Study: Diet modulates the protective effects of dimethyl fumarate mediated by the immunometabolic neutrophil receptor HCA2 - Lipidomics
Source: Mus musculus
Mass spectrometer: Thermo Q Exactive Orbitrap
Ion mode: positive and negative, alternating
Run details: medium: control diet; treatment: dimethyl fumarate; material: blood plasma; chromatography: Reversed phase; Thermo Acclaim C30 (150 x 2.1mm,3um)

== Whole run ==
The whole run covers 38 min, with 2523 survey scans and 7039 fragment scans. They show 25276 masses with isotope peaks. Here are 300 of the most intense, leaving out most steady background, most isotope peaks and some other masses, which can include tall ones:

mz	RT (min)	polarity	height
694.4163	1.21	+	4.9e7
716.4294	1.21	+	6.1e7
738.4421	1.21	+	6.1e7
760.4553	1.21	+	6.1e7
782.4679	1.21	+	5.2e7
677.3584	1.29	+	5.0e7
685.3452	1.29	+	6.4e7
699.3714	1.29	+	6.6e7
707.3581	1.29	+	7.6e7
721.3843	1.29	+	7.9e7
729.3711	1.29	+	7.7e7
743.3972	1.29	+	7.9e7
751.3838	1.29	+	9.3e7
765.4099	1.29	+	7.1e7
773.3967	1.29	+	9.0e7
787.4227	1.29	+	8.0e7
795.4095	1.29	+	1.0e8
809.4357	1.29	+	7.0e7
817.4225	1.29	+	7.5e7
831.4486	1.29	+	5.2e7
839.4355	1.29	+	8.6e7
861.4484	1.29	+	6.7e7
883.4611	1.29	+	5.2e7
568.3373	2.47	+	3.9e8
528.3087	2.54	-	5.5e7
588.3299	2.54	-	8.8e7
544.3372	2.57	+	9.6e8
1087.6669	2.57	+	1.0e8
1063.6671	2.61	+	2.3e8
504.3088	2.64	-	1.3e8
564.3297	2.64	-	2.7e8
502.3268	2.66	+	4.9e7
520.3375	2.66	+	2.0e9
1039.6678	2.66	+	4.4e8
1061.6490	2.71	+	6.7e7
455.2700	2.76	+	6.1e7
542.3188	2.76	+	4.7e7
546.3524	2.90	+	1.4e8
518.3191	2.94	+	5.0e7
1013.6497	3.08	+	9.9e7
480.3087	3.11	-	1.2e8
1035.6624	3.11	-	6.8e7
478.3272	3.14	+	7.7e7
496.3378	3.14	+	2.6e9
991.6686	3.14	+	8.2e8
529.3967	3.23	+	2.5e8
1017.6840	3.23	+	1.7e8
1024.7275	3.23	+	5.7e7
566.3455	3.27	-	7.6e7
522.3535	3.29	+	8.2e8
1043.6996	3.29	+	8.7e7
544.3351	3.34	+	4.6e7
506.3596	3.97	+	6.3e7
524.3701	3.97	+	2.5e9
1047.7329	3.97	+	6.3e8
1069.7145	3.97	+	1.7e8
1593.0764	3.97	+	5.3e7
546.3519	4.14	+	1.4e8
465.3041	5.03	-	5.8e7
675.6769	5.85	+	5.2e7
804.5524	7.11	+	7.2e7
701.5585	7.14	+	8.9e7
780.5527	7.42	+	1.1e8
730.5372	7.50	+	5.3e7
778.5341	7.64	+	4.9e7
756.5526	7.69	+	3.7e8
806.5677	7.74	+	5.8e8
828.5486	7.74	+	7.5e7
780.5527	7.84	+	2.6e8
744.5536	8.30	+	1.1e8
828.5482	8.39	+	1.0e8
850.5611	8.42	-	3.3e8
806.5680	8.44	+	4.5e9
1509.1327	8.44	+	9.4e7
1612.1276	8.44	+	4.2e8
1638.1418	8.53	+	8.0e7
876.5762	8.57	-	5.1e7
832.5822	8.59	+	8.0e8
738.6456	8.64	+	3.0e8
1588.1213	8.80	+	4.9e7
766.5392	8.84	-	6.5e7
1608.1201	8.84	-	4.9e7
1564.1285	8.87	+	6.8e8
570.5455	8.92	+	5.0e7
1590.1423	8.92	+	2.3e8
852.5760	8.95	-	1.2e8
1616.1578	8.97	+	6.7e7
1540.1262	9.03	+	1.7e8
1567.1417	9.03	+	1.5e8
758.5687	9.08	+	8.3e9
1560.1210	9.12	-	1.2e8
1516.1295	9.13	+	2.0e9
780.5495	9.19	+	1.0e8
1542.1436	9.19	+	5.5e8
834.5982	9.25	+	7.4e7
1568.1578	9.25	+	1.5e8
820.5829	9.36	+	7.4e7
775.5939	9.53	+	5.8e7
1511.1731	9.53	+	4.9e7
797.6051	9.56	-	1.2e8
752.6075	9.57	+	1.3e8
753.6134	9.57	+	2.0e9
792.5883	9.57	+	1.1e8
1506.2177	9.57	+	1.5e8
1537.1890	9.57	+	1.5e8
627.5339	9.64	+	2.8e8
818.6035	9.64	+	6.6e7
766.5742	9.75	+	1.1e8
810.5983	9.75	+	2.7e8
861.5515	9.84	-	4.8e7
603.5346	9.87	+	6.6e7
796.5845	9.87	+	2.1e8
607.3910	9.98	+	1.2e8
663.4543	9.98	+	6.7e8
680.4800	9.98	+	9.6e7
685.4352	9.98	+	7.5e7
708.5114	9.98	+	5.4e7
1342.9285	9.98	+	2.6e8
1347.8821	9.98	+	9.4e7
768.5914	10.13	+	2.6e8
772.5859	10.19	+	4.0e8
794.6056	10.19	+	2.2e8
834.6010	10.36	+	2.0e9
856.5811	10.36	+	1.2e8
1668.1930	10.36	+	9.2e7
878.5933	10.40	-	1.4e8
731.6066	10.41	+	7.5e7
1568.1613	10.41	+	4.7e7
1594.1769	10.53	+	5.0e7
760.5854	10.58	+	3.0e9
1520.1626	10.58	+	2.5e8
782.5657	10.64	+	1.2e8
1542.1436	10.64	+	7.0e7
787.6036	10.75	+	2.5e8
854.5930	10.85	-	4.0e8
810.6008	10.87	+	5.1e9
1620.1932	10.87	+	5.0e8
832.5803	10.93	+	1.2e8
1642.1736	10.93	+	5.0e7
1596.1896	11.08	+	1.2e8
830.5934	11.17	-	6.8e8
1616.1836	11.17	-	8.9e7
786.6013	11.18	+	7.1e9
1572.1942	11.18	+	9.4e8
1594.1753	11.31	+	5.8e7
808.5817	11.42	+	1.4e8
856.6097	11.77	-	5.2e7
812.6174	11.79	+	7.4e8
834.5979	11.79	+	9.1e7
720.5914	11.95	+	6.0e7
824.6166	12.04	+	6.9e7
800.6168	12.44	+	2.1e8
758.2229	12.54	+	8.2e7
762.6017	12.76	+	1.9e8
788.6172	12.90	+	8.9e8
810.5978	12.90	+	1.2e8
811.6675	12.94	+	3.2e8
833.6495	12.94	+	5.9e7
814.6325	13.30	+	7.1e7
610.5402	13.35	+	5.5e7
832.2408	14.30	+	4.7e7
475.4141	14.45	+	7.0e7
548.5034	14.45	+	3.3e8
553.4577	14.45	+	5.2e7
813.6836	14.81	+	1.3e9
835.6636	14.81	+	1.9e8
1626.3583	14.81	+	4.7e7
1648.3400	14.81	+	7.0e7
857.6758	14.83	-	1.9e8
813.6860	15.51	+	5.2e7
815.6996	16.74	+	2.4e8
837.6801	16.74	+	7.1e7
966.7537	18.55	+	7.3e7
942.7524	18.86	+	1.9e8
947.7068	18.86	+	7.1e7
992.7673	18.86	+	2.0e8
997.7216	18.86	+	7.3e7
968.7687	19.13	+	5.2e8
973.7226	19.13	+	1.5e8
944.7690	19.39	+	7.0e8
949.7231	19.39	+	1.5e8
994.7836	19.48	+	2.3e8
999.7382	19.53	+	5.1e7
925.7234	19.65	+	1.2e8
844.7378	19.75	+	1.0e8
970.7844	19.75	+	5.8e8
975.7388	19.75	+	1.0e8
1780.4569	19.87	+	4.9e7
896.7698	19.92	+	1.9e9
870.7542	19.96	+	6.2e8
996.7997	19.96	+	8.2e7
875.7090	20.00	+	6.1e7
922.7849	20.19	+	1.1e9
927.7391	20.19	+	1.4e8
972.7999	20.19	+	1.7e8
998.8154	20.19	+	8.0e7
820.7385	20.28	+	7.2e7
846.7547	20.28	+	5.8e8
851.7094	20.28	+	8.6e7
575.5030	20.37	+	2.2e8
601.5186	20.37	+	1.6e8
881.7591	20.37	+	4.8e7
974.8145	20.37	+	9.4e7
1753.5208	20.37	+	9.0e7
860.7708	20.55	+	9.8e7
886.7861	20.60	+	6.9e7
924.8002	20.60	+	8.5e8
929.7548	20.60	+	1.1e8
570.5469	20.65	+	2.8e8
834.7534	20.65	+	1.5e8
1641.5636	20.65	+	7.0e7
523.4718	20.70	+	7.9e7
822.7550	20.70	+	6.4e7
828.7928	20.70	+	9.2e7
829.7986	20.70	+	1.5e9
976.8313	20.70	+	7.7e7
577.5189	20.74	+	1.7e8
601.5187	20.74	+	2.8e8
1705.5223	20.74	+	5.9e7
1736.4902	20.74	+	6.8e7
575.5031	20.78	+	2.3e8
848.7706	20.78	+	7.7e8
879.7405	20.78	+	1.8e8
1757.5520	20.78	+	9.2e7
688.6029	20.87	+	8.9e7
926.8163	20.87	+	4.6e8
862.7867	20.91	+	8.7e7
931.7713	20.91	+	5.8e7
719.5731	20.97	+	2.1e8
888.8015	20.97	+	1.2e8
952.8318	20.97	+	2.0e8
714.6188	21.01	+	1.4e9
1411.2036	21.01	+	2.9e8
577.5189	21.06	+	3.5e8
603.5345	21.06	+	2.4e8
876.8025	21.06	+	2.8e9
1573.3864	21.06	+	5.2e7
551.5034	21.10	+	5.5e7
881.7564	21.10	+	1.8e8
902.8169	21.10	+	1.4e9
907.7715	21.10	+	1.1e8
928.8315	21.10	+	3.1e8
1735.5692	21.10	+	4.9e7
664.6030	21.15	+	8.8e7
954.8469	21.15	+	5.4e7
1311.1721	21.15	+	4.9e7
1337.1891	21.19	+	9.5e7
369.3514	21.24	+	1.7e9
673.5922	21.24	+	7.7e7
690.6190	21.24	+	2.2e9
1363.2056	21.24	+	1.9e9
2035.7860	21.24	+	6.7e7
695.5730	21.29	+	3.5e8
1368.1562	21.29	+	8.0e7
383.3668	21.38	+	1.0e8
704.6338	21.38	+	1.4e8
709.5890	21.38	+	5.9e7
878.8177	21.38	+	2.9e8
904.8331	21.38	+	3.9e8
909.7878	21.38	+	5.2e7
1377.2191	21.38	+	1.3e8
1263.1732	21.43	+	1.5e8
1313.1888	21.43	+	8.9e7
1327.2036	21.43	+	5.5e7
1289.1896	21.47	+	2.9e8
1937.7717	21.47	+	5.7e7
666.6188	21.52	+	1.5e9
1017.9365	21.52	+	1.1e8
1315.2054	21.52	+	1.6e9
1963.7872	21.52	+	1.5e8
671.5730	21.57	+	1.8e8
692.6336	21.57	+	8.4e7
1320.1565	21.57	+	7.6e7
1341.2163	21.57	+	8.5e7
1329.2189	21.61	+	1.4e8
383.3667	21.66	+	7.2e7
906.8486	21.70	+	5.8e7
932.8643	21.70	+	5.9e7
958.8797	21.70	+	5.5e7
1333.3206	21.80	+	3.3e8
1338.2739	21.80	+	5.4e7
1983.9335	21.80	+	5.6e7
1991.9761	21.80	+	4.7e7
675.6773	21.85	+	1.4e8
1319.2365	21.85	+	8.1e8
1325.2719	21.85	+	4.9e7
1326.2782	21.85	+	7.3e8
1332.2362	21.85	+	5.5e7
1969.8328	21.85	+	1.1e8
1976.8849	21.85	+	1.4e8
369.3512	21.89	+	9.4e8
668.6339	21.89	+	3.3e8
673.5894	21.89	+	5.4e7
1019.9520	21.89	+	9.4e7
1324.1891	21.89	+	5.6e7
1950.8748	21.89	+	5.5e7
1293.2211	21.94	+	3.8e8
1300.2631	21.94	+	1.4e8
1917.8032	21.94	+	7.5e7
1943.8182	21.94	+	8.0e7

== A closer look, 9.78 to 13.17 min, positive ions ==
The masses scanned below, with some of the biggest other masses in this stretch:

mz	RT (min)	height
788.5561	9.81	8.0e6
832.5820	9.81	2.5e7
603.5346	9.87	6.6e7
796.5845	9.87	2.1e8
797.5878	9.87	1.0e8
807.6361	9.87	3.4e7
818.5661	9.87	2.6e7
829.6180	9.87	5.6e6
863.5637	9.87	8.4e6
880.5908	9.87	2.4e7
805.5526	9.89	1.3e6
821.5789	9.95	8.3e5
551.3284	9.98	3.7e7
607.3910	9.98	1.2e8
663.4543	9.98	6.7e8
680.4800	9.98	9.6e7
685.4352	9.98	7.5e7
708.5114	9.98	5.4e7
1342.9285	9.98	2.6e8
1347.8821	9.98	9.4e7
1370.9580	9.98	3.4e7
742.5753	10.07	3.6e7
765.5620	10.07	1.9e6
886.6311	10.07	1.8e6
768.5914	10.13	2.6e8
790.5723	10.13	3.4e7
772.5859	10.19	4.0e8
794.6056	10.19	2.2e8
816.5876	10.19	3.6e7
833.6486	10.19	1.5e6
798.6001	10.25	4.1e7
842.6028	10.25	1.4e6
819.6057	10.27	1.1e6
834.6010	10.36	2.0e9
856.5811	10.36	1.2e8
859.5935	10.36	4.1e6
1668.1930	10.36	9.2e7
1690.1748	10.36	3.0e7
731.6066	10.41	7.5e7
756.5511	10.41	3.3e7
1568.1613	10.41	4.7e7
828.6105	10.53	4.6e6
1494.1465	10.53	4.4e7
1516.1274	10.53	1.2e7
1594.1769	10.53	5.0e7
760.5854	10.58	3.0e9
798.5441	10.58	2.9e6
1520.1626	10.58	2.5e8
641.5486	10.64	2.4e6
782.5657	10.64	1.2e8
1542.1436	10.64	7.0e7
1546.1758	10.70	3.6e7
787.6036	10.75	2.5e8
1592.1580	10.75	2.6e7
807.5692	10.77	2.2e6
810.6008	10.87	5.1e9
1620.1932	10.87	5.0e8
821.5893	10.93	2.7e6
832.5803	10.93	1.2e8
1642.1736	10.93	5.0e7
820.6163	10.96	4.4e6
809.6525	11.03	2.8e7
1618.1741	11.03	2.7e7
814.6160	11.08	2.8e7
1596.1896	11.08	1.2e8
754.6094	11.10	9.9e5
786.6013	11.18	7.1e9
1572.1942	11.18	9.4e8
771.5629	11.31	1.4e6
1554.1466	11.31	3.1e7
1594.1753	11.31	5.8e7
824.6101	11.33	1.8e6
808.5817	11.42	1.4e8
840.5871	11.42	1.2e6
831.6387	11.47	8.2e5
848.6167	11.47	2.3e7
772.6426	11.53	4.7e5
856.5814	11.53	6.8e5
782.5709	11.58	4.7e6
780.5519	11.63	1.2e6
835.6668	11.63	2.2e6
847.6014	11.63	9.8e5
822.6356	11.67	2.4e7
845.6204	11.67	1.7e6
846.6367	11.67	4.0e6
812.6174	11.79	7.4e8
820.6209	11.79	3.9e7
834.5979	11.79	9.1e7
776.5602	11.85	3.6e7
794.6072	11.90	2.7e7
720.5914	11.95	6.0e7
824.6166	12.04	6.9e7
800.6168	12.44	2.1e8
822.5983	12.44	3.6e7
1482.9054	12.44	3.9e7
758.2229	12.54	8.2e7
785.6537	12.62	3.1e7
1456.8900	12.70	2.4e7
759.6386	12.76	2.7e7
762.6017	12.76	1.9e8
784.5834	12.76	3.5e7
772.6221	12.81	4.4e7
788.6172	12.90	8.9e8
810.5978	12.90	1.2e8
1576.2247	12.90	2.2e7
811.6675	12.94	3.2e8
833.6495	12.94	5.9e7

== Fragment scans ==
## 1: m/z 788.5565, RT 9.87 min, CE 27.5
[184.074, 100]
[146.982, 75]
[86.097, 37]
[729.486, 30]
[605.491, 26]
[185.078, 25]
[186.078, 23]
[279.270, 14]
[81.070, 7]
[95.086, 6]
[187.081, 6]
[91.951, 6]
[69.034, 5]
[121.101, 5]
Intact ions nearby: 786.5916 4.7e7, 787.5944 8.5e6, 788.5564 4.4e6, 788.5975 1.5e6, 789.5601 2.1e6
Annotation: Best ion formula, uncertain: C44H80NNaO7P+. Likely class: Glycerophospholipids.
Peaks:
  69.034 C4H5O+
  81.070 C6H9+
  86.097 C5H12N+
  95.086 C7H11+
  121.101 C9H13+
  146.982 C2H5NaO4P+
  279.270 C19H35O+
  729.486 C41H71NaO7P+

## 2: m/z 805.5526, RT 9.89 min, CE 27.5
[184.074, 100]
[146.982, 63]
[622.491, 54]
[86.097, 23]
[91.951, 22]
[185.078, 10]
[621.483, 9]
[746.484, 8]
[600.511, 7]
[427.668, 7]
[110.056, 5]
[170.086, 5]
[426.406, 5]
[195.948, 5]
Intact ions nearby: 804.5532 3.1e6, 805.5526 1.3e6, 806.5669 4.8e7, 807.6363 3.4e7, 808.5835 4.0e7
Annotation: Probably PC 38:7, C46H78NO8P, as [M+H]+. What was isolated is the M+1 isotope of that ion.

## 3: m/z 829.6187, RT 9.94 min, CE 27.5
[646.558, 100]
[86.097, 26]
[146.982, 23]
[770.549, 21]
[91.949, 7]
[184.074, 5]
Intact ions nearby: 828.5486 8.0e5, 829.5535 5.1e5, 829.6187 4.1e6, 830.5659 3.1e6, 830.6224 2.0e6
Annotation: Lipid SM 42:5;O2 (C47H87N2O6P, [M+Na]+); chains and positions are not fixed.
Peaks:
  86.097 C5H12N+
  146.982 C2H5NaO4P+
  770.549 C44H78NNaO6P+

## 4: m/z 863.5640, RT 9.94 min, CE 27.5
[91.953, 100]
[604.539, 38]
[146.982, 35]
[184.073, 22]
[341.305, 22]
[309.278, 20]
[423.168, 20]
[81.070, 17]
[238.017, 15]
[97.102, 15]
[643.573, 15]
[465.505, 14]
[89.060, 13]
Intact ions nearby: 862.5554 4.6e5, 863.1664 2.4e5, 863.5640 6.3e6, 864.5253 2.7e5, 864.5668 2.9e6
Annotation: Composition C45H84O13P+; not identified further. A better scan would help confirm this.
Peaks:
  81.070 C6H9+
  97.102 C7H13+
  309.278 C20H37O2+
  341.305 C21H41O3+
  423.168 C21H27O9+
  465.505 C32H65O+

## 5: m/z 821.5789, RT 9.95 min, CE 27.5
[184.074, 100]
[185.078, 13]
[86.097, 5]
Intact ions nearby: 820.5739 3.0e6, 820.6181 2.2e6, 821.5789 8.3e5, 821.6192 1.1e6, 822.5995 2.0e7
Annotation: Tentatively the lipid PC 38:7 (C46H78NO8P, [M+NH4]+). This ion alone may not settle the call. The spectrum may be mixed.
Peaks:
  86.097 C5H12N+
  184.074 C5H15NO4P+

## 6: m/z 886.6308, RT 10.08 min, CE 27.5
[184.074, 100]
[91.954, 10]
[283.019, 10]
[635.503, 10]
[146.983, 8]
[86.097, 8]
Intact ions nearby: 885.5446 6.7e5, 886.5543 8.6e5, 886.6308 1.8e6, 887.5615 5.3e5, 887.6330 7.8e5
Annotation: Ion C52H89NO8P+, likely [M+H]+ of C52H88NO8P; structure open. Likely class: Glycerophospholipids.
Peaks:
  86.097 C5H12N+
  184.074 C5H15NO4P+

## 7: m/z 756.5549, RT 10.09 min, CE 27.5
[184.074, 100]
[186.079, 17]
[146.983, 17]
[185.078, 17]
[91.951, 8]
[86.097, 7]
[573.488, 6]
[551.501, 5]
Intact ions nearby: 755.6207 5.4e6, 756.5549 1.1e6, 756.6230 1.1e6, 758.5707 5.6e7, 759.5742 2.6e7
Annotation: Ion C42H79NO8P+, likely [M+H]+ of C42H78NO8P; structure open. The spectrum may be mixed.
Peaks:
  86.097 C5H12N+
  184.074 C5H15NO4P+
  573.488 C37H65O4+

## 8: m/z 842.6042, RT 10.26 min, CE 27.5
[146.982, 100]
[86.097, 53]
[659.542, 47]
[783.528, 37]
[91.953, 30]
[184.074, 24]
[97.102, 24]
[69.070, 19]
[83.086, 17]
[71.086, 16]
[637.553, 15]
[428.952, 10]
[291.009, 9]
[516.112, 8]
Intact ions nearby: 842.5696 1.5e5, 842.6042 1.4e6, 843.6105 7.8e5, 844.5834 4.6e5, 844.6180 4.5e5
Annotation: Ion C48H86NNaO7P+, likely [M+Na]+ of C48H86NO7P; structure open. Likely class: Glycerophospholipids.
Peaks:
  69.070 C5H9+
  71.086 C5H11+
  83.086 C6H11+
  86.097 C5H12N+
  97.102 C7H13+
  146.982 C2H5NaO4P+
  783.528 C45H77NaO7P+

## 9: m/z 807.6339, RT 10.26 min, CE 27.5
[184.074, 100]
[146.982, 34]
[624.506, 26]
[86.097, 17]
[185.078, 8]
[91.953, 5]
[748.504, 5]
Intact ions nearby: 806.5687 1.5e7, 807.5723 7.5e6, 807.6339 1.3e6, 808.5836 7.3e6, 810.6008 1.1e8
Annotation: This mass peaks at the same time as that of scan 3, and together they fit one molecule, C47H87N2O6P, as [M+Na]+ there and [M+H]+ here. Tentatively the lipid SM 42:5;O2 (C47H87N2O6P, [M+H]+). The spectrum may be mixed.
Peaks:
  86.097 C5H12N+
  184.074 C5H15NO4P+

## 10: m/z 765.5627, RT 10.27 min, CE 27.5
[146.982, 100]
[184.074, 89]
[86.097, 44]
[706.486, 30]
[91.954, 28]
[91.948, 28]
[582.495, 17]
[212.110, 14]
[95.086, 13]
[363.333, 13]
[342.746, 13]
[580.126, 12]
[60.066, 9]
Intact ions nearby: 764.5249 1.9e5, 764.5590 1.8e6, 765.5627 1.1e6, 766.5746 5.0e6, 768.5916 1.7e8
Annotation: Tentatively the lipid PC O-34:3 (C42H80NO7P, [M+Na]+). What was isolated is the M+1 isotope of that ion.

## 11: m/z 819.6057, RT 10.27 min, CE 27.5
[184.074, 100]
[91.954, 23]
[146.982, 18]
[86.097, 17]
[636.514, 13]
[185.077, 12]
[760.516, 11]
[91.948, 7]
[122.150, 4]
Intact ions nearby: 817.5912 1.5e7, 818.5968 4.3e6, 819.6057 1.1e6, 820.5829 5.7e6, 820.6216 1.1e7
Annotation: Tentatively the lipid PC O-40:7 (C48H84NO7P, [M+H]+). What was isolated is the M+1 isotope of that ion.

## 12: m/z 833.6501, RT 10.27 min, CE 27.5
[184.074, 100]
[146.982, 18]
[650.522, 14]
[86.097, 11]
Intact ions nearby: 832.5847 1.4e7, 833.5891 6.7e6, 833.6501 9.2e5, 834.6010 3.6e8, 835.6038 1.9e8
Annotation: Tentatively the lipid SM 44:6;O2 (C49H89N2O6P, [M+H]+). The spectrum may be mixed.
Peaks:
  86.097 C5H12N+
  184.074 C5H15NO4P+

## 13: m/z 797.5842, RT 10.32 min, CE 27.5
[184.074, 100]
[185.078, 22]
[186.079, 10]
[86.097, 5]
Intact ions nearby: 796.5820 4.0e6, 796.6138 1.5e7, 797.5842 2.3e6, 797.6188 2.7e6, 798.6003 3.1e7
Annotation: Probably PC 36:5, C44H78NO8P, as [M+NH4]+. The spectrum may be mixed.
Peaks:
  86.097 C5H12N+
  184.074 C5H15NO4P+

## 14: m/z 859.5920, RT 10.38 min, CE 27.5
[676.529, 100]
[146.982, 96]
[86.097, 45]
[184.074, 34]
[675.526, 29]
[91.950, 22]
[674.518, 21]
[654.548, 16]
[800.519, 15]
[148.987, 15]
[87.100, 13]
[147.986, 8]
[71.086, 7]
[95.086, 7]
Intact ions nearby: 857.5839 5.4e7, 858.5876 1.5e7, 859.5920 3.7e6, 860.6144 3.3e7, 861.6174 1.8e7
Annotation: Precursor loses C3H9N to 800.519. Small ions: 95.086 C7H11+, 86.097 C5H12N+, 71.086 C5H11+.

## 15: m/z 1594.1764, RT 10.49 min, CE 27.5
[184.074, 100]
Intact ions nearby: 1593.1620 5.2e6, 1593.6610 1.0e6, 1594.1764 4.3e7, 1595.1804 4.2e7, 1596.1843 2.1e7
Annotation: Probably PC 36:2, C44H84NO8P, as [2M+Na]+. This ion alone may not settle the call.

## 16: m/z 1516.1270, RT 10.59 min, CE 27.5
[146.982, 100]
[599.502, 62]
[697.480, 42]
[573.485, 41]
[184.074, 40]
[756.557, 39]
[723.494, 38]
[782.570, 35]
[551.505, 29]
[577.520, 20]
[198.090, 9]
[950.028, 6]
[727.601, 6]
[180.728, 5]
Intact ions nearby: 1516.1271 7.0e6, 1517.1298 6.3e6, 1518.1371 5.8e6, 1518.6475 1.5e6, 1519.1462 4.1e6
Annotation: Best ion formula, uncertain: C84H161N2O16P2+. This ion alone may not settle the call. Much of the strong signal is not assigned to this ion.

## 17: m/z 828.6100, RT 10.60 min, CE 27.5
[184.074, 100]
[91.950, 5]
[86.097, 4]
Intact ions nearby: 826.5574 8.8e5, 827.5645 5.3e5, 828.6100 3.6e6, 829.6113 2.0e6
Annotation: Probably PC 38:3;O, C46H86NO9P, as [M+H]+.
Peaks:
  86.097 C5H12N+
  184.074 C5H15NO4P+

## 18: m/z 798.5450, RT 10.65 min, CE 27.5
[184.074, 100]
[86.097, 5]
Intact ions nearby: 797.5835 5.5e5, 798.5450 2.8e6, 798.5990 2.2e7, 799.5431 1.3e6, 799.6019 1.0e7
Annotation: Ion C42H82KNO8P+, likely [M+K]+ of C42H82NO8P; structure open. A better scan would help confirm this. The spectrum may be mixed.
Peaks:
  86.097 C5H12N+

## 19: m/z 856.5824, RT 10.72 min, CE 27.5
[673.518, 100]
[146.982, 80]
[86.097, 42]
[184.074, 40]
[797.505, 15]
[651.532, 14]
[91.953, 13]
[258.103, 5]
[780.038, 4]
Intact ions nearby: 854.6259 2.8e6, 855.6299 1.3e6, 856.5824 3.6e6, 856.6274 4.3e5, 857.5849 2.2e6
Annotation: Ion C48H84NNaO8P+, likely [M+Na]+ of C48H84NO8P; structure open. Likely class: Glycerophospholipids.
Peaks:
  86.097 C5H12N+
  146.982 C2H5NaO4P+

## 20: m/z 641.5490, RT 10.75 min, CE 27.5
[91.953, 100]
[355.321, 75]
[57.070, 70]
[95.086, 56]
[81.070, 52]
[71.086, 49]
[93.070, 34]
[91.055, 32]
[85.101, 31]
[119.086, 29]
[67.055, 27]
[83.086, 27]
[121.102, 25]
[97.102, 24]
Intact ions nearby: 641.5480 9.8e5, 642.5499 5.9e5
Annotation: Best ion formula, uncertain: C42H73O4+.
Peaks:
  57.070 C4H9+
  67.055 C5H7+
  71.086 C5H11+
  81.070 C6H9+
  83.086 C6H11+
  85.101 C6H13+
  91.055 C7H7+
  93.070 C7H9+
  95.086 C7H11+
  97.102 C7H13+
  119.086 C9H11+
  121.102 C9H13+
  355.321 C22H43O3+

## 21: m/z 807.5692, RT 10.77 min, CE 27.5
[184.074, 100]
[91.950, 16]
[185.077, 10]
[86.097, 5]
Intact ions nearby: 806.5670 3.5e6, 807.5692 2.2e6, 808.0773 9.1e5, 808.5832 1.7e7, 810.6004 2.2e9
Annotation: Tentatively the lipid PC 38:6 (C46H80NO8P, [M+H]+). What was isolated is the M+1 isotope of that ion.

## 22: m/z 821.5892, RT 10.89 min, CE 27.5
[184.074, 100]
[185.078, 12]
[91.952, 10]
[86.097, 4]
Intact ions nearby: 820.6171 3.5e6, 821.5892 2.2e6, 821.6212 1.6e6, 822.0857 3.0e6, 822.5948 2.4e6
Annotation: Best ion formula, uncertain: C47H83NO8P+. The spectrum may be mixed.

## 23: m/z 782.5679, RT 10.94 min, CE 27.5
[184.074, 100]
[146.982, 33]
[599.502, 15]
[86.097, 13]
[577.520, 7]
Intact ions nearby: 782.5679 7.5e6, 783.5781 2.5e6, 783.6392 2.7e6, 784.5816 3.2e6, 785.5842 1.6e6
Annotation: Best ion formula, uncertain: C42H82NNaO8P+.
Peaks:
  86.097 C5H12N+
  146.982 C2H5NaO4P+

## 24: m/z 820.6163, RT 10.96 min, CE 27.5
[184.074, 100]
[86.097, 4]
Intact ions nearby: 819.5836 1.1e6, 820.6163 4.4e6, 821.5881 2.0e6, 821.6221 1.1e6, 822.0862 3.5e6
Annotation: Ion C48H87NO7P+, likely [M+H]+ of C48H86NO7P; structure open. A better scan would help confirm this.
Peaks:
  86.097 C5H12N+
  184.074 C5H15NO4P+

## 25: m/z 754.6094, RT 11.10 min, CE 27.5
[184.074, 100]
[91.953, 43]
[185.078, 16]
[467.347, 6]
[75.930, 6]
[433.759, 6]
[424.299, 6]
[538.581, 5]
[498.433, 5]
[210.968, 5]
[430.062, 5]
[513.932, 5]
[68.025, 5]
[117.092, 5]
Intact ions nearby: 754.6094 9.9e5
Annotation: Probably PC O-36:2, C44H86NO7P, as [M+H-H2O]+.
Peaks:
  117.092 C6H13O2+
  184.074 C5H15NO4P+
  424.299 C24H43NO3P+

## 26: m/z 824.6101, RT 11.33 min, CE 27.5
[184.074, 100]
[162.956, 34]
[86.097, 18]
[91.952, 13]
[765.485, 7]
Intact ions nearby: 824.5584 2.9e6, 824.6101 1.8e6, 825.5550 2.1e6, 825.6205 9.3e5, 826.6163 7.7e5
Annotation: Best ion formula, uncertain: C47H87NO8P+. The spectrum may be mixed.
Peaks:
  86.097 C5H12N+
  184.074 C5H15NO4P+

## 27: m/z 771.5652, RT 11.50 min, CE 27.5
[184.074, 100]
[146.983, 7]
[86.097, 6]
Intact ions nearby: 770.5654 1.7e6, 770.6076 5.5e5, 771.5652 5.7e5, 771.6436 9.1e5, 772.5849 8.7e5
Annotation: Probably PC 34:4, C42H76NO8P, as [M+NH4]+. A better scan would help confirm this. The spectrum may be mixed.
Peaks:
  86.097 C5H12N+
  184.074 C5H15NO4P+

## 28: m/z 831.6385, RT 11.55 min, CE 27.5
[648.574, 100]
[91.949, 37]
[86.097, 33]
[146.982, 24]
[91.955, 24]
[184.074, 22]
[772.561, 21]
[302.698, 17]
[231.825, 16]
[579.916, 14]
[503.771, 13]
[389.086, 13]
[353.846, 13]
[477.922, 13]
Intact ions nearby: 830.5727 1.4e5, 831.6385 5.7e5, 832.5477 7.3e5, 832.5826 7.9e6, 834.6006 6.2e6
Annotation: Ion C47H89N2NaO6P+, likely [M+Na]+ of C47H89N2O6P; structure open. A better scan would help confirm this.
Peaks:
  86.097 C5H12N+
  146.982 C2H5NaO4P+
  772.561 C44H80NNaO6P+

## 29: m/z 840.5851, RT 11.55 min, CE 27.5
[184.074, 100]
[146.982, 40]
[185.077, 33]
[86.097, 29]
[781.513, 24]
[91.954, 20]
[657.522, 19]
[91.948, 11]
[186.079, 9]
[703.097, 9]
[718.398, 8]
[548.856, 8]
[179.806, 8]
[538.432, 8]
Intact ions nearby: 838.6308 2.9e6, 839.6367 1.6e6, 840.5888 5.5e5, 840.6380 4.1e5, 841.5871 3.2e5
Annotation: Precursor loses C3H9N to 781.513. Small ions: 86.097 C5H12N+.

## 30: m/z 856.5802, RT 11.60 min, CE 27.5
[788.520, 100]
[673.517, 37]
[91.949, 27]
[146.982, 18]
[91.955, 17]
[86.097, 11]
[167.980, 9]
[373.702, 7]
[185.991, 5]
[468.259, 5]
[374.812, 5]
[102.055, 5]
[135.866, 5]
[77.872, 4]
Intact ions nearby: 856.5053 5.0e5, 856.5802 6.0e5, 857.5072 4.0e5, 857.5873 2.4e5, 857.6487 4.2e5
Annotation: Probably PC 40:6, C48H84NO8P, as [M+Na]+.
Peaks:
  86.097 C5H12N+
  102.055 C4H8NO2+
  146.982 C2H5NaO4P+
  788.520 C43H76NNaO8P+

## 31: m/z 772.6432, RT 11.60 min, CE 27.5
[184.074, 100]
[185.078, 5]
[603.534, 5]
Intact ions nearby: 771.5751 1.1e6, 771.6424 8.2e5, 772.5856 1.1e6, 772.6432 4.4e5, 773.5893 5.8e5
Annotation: Probably SM 39:2;O2, C44H87N2O6P, as [M+H]+. What was isolated is the M+1 isotope of that ion. The spectrum may be mixed.

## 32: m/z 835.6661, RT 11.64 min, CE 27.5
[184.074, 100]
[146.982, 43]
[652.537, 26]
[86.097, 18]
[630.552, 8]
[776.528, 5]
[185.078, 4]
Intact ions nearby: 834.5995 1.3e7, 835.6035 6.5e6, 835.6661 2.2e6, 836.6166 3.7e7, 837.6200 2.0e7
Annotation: Probably SM 44:5;O2, C49H91N2O6P, as [M+H]+. The spectrum may be mixed.
Peaks:
  86.097 C5H12N+
  184.074 C5H15NO4P+

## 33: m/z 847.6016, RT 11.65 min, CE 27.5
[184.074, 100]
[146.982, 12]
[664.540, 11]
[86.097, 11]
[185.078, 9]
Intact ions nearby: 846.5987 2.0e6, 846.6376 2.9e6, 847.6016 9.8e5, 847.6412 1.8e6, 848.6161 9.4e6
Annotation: Best ion formula, uncertain: C48H84N2O8P+. This ion alone may not settle the call. The spectrum may be mixed.
Peaks:
  86.097 C5H12N+
  184.074 C5H15NO4P+

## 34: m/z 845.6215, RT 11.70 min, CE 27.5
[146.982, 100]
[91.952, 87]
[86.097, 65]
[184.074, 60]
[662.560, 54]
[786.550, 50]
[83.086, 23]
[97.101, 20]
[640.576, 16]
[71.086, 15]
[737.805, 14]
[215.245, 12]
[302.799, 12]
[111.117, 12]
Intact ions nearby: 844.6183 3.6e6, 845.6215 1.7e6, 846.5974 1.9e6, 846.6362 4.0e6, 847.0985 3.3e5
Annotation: Probably PC O-40:5, C48H88NO7P, as [M+Na]+. What was isolated is the M+1 isotope of that ion.

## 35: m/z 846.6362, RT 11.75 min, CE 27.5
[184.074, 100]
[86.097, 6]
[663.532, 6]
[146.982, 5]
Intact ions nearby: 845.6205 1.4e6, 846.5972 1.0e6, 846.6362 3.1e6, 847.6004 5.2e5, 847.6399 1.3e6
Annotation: Ion C50H89NO7P+, likely [M+H]+ of C50H88NO7P; structure open. Likely class: Glycerophospholipids. A better scan would help confirm this.
Peaks:
  86.097 C5H12N+
  184.074 C5H15NO4P+

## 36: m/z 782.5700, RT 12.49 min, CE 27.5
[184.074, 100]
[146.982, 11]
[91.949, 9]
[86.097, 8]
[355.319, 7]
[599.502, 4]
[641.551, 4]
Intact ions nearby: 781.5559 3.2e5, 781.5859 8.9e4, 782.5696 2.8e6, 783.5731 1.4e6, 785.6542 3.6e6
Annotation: Composition C42H82NNaO8P+; not identified further. Likely class: Glycerophospholipids.
Peaks:
  86.097 C5H12N+
  146.982 C2H5NaO4P+
  641.551 C40H74NaO4+

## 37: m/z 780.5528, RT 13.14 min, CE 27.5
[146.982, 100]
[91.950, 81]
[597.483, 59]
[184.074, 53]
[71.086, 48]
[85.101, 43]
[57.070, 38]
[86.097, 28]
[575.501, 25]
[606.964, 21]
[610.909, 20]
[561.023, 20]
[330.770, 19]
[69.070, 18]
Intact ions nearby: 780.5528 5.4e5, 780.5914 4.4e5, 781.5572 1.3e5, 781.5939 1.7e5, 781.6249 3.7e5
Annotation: Tentatively the lipid PC 34:2 (C42H80NO8P, [M+Na]+). This ion alone may not settle the call.
Peaks:
  57.070 C4H9+
  69.070 C5H9+
  71.086 C5H11+
  85.101 C6H13+
  86.097 C5H12N+
  146.982 C2H5NaO4P+
  575.501 C35H68NaO4+

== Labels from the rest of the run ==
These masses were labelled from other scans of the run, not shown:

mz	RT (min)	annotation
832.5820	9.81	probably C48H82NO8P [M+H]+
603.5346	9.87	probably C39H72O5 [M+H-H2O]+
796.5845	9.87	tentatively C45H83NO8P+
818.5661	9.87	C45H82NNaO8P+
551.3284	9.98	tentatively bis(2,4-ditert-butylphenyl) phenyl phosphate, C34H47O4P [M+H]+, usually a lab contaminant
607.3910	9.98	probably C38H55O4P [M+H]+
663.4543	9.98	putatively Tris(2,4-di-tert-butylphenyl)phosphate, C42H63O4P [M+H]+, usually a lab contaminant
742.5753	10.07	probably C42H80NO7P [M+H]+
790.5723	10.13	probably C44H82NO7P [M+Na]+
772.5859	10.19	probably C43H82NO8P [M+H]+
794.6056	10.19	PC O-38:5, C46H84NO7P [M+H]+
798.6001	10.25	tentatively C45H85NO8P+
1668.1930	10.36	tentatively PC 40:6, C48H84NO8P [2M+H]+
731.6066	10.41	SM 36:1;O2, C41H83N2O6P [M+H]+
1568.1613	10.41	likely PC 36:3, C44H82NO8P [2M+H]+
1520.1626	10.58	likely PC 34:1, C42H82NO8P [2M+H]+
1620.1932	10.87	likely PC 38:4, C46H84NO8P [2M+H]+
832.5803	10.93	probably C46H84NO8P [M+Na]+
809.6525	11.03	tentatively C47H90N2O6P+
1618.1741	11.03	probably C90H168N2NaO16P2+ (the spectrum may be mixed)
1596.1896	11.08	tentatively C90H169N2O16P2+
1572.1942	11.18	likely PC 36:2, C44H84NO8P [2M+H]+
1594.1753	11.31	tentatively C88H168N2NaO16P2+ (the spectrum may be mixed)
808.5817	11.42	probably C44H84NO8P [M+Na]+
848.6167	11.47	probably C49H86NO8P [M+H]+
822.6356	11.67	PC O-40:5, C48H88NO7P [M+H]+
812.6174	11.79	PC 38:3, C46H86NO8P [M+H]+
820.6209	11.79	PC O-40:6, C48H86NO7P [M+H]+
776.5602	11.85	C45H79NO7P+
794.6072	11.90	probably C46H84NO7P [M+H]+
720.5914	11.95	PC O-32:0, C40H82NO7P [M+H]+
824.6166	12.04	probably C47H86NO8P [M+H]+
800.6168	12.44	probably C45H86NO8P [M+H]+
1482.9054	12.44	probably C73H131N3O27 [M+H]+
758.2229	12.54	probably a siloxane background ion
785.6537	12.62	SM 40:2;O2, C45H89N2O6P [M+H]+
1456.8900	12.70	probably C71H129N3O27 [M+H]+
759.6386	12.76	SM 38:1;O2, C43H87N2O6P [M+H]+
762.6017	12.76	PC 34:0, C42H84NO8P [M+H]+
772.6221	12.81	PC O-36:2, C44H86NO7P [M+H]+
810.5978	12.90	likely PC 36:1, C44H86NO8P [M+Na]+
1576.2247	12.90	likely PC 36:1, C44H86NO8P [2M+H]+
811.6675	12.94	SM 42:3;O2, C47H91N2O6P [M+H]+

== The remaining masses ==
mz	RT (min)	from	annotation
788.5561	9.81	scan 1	tentatively C44H80NNaO7P+
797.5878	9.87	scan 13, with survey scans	probably an isotope peak of 796.5845, and not the ion that its scan alone suggests
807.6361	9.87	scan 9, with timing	probably [M+H]+ of the molecule that gives 829.6180 (SM 42:5;O2)
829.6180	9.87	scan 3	SM 42:5;O2, C47H87N2O6P [M+Na]+
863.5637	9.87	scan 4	probably C45H84O13P+
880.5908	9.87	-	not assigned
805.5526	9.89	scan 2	perhaps an isotope peak of C46H79NO8P+
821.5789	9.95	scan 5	tentatively PC 38:7, C46H78NO8P [M+NH4]+ (the spectrum may be mixed)
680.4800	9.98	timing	probably [M+NH4]+ of the molecule that gives 663.4543 (putatively Tris(2,4-di-tert-butylphenyl)phosphate), usually a lab contaminant
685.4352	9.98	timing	probably [M+Na]+ of the molecule that gives 663.4543 (putatively Tris(2,4-di-tert-butylphenyl)phosphate), usually a lab contaminant
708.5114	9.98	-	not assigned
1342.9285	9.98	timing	probably [2M+NH4]+ of the molecule that gives 663.4543 (putatively Tris(2,4-di-tert-butylphenyl)phosphate), usually a lab contaminant
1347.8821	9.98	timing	probably [2M+Na]+ of the molecule that gives 663.4543 (putatively Tris(2,4-di-tert-butylphenyl)phosphate), usually a lab contaminant
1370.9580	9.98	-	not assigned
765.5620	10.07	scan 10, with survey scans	probably an isotope peak of 764.5580
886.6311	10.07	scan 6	probably C52H88NO8P [M+H]+
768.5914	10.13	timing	probably [M+H]+ of the molecule that gives 790.5723 (C44H82NO7P)
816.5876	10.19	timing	probably [M+Na]+ of the molecule that gives 794.6056 (PC O-38:5)
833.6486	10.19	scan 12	tentatively SM 44:6;O2, C49H89N2O6P [M+H]+ (the spectrum may be mixed)
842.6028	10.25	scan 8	probably C48H86NO7P [M+Na]+
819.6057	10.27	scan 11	perhaps an isotope peak of C48H85NO7P+
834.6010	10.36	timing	probably [M+H]+ of the molecule that gives 1668.1930 (tentatively PC 40:6)
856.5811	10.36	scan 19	probably C48H84NO8P [M+Na]+
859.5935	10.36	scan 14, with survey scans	probably an isotope peak of 856.5811
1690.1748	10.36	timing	probably [2M+Na]+ of the molecule that gives 1668.1930 (tentatively PC 40:6)
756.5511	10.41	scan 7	probably C42H78NO8P [M+H]+ (the spectrum may be mixed)
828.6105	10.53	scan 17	likely PC 38:3;O, C46H86NO9P [M+H]+
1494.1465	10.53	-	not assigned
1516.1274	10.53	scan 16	tentatively C84H161N2O16P2+ (the spectrum may be mixed)
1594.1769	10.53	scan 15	likely PC 36:2, C44H84NO8P [2M+Na]+
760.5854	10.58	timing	probably [M+H]+ of the molecule that gives 1520.1626 (likely PC 34:1)
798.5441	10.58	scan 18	probably C42H82NO8P [M+K]+ (the spectrum may be mixed)
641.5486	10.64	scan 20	tentatively C42H73O4+
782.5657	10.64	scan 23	tentatively C42H82NNaO8P+
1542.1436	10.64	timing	probably [2M+Na]+ of the molecule that gives 1520.1626 (likely PC 34:1)
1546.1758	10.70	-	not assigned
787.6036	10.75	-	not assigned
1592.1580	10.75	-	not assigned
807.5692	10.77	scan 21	perhaps an isotope peak of C46H81NO8P+
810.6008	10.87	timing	probably [M+H]+ of the molecule that gives 1620.1932 (likely PC 38:4)
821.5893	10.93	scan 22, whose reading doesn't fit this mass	not assigned
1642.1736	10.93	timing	probably [2M+Na]+ of the molecule that gives 1620.1932 (likely PC 38:4)
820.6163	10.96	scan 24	probably C48H86NO7P [M+H]+
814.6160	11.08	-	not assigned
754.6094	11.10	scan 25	likely PC O-36:2, C44H86NO7P [M+H-H2O]+
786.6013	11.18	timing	probably [M+H]+ of the molecule that gives 1572.1942 (likely PC 36:2)
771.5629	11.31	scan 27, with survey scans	probably an isotope peak of 768.5556, and not the ion that its scan alone suggests
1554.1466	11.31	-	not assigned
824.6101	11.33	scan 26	tentatively C47H87NO8P+ (the spectrum may be mixed)
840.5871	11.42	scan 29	not assigned
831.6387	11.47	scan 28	probably C47H89N2O6P [M+Na]+
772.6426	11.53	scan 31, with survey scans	probably an isotope peak of 771.6431
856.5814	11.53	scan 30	likely PC 40:6, C48H84NO8P [M+Na]+
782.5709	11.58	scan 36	C42H82NNaO8P+
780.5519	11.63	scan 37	tentatively PC 34:2, C42H80NO8P [M+Na]+
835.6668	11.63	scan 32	likely SM 44:5;O2, C49H91N2O6P [M+H]+ (the spectrum may be mixed)
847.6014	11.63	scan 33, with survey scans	probably an isotope peak of 846.5985, and not the ion that its scan alone suggests
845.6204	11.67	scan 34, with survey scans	probably an isotope peak of 844.6185
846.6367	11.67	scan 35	probably C50H88NO7P [M+H]+
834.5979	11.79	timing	probably [M+Na]+ of the molecule that gives 812.6174 (PC 38:3)
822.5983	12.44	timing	probably [M+Na]+ of the molecule that gives 800.6168 (C45H86NO8P)
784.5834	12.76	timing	probably [M+Na]+ of the molecule that gives 762.6017 (PC 34:0)
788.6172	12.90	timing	probably [M+H]+ of the molecule that gives 810.5978 (likely PC 36:1)
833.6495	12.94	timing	probably [M+Na]+ of the molecule that gives 811.6675 (SM 42:3;O2)

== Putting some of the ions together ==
- At 9.87 min, 2 masses probably come from one molecule, SM 42:5;O2 (C47H87N2O6P): 829.6180 [M+Na]+ and 807.6361 [M+H]+.
- At 9.98 min, 5 masses probably come from one molecule, putatively Tris(2,4-di-tert-butylphenyl)phosphate (C42H63O4P), usually a lab contaminant: 663.4543 [M+H]+, 685.4352 [M+Na]+, 680.4800 [M+NH4]+, 1347.8821 [2M+Na]+ and 1342.9285 [2M+NH4]+.
- At 10.13 min, 2 masses probably come from one molecule, C44H82NO7P: 790.5723 [M+Na]+ and 768.5914 [M+H]+.
- At 10.19 min, 2 masses probably come from one molecule, PC O-38:5 (C46H84NO7P): 794.6056 [M+H]+ and 816.5876 [M+Na]+.
- At 10.36 min, 3 masses probably come from one molecule, tentatively PC 40:6 (C48H84NO8P): 1668.1930 [2M+H]+, 834.6010 [M+H]+ and 1690.1748 [2M+Na]+.
- At 10.58 min, 3 masses probably come from one molecule, likely PC 34:1 (C42H82NO8P): 1520.1626 [2M+H]+, 760.5854 [M+H]+ and 1542.1436 [2M+Na]+.
- At 10.87 min, 3 masses probably come from one molecule, likely PC 38:4 (C46H84NO8P): 1620.1932 [2M+H]+, 810.6008 [M+H]+ and 1642.1736 [2M+Na]+.
- At 11.18 min, 2 masses probably come from one molecule, likely PC 36:2 (C44H84NO8P): 1572.1942 [2M+H]+ and 786.6013 [M+H]+.
- At 11.79 min, 2 masses probably come from one molecule, PC 38:3 (C46H86NO8P): 812.6174 [M+H]+ and 834.5979 [M+Na]+.
- At 12.44 min, 2 masses probably come from one molecule, C45H86NO8P: 800.6168 [M+H]+ and 822.5983 [M+Na]+.
- At 12.76 min, 2 masses probably come from one molecule, PC 34:0 (C42H84NO8P): 762.6017 [M+H]+ and 784.5834 [M+Na]+.
- At 12.90 min, 2 masses probably come from one molecule, likely PC 36:1 (C44H86NO8P): 810.5978 [M+Na]+ and 788.6172 [M+H]+.
- At 12.94 min, 2 masses probably come from one molecule, SM 42:3;O2 (C47H91N2O6P): 811.6675 [M+H]+ and 833.6495 [M+Na]+.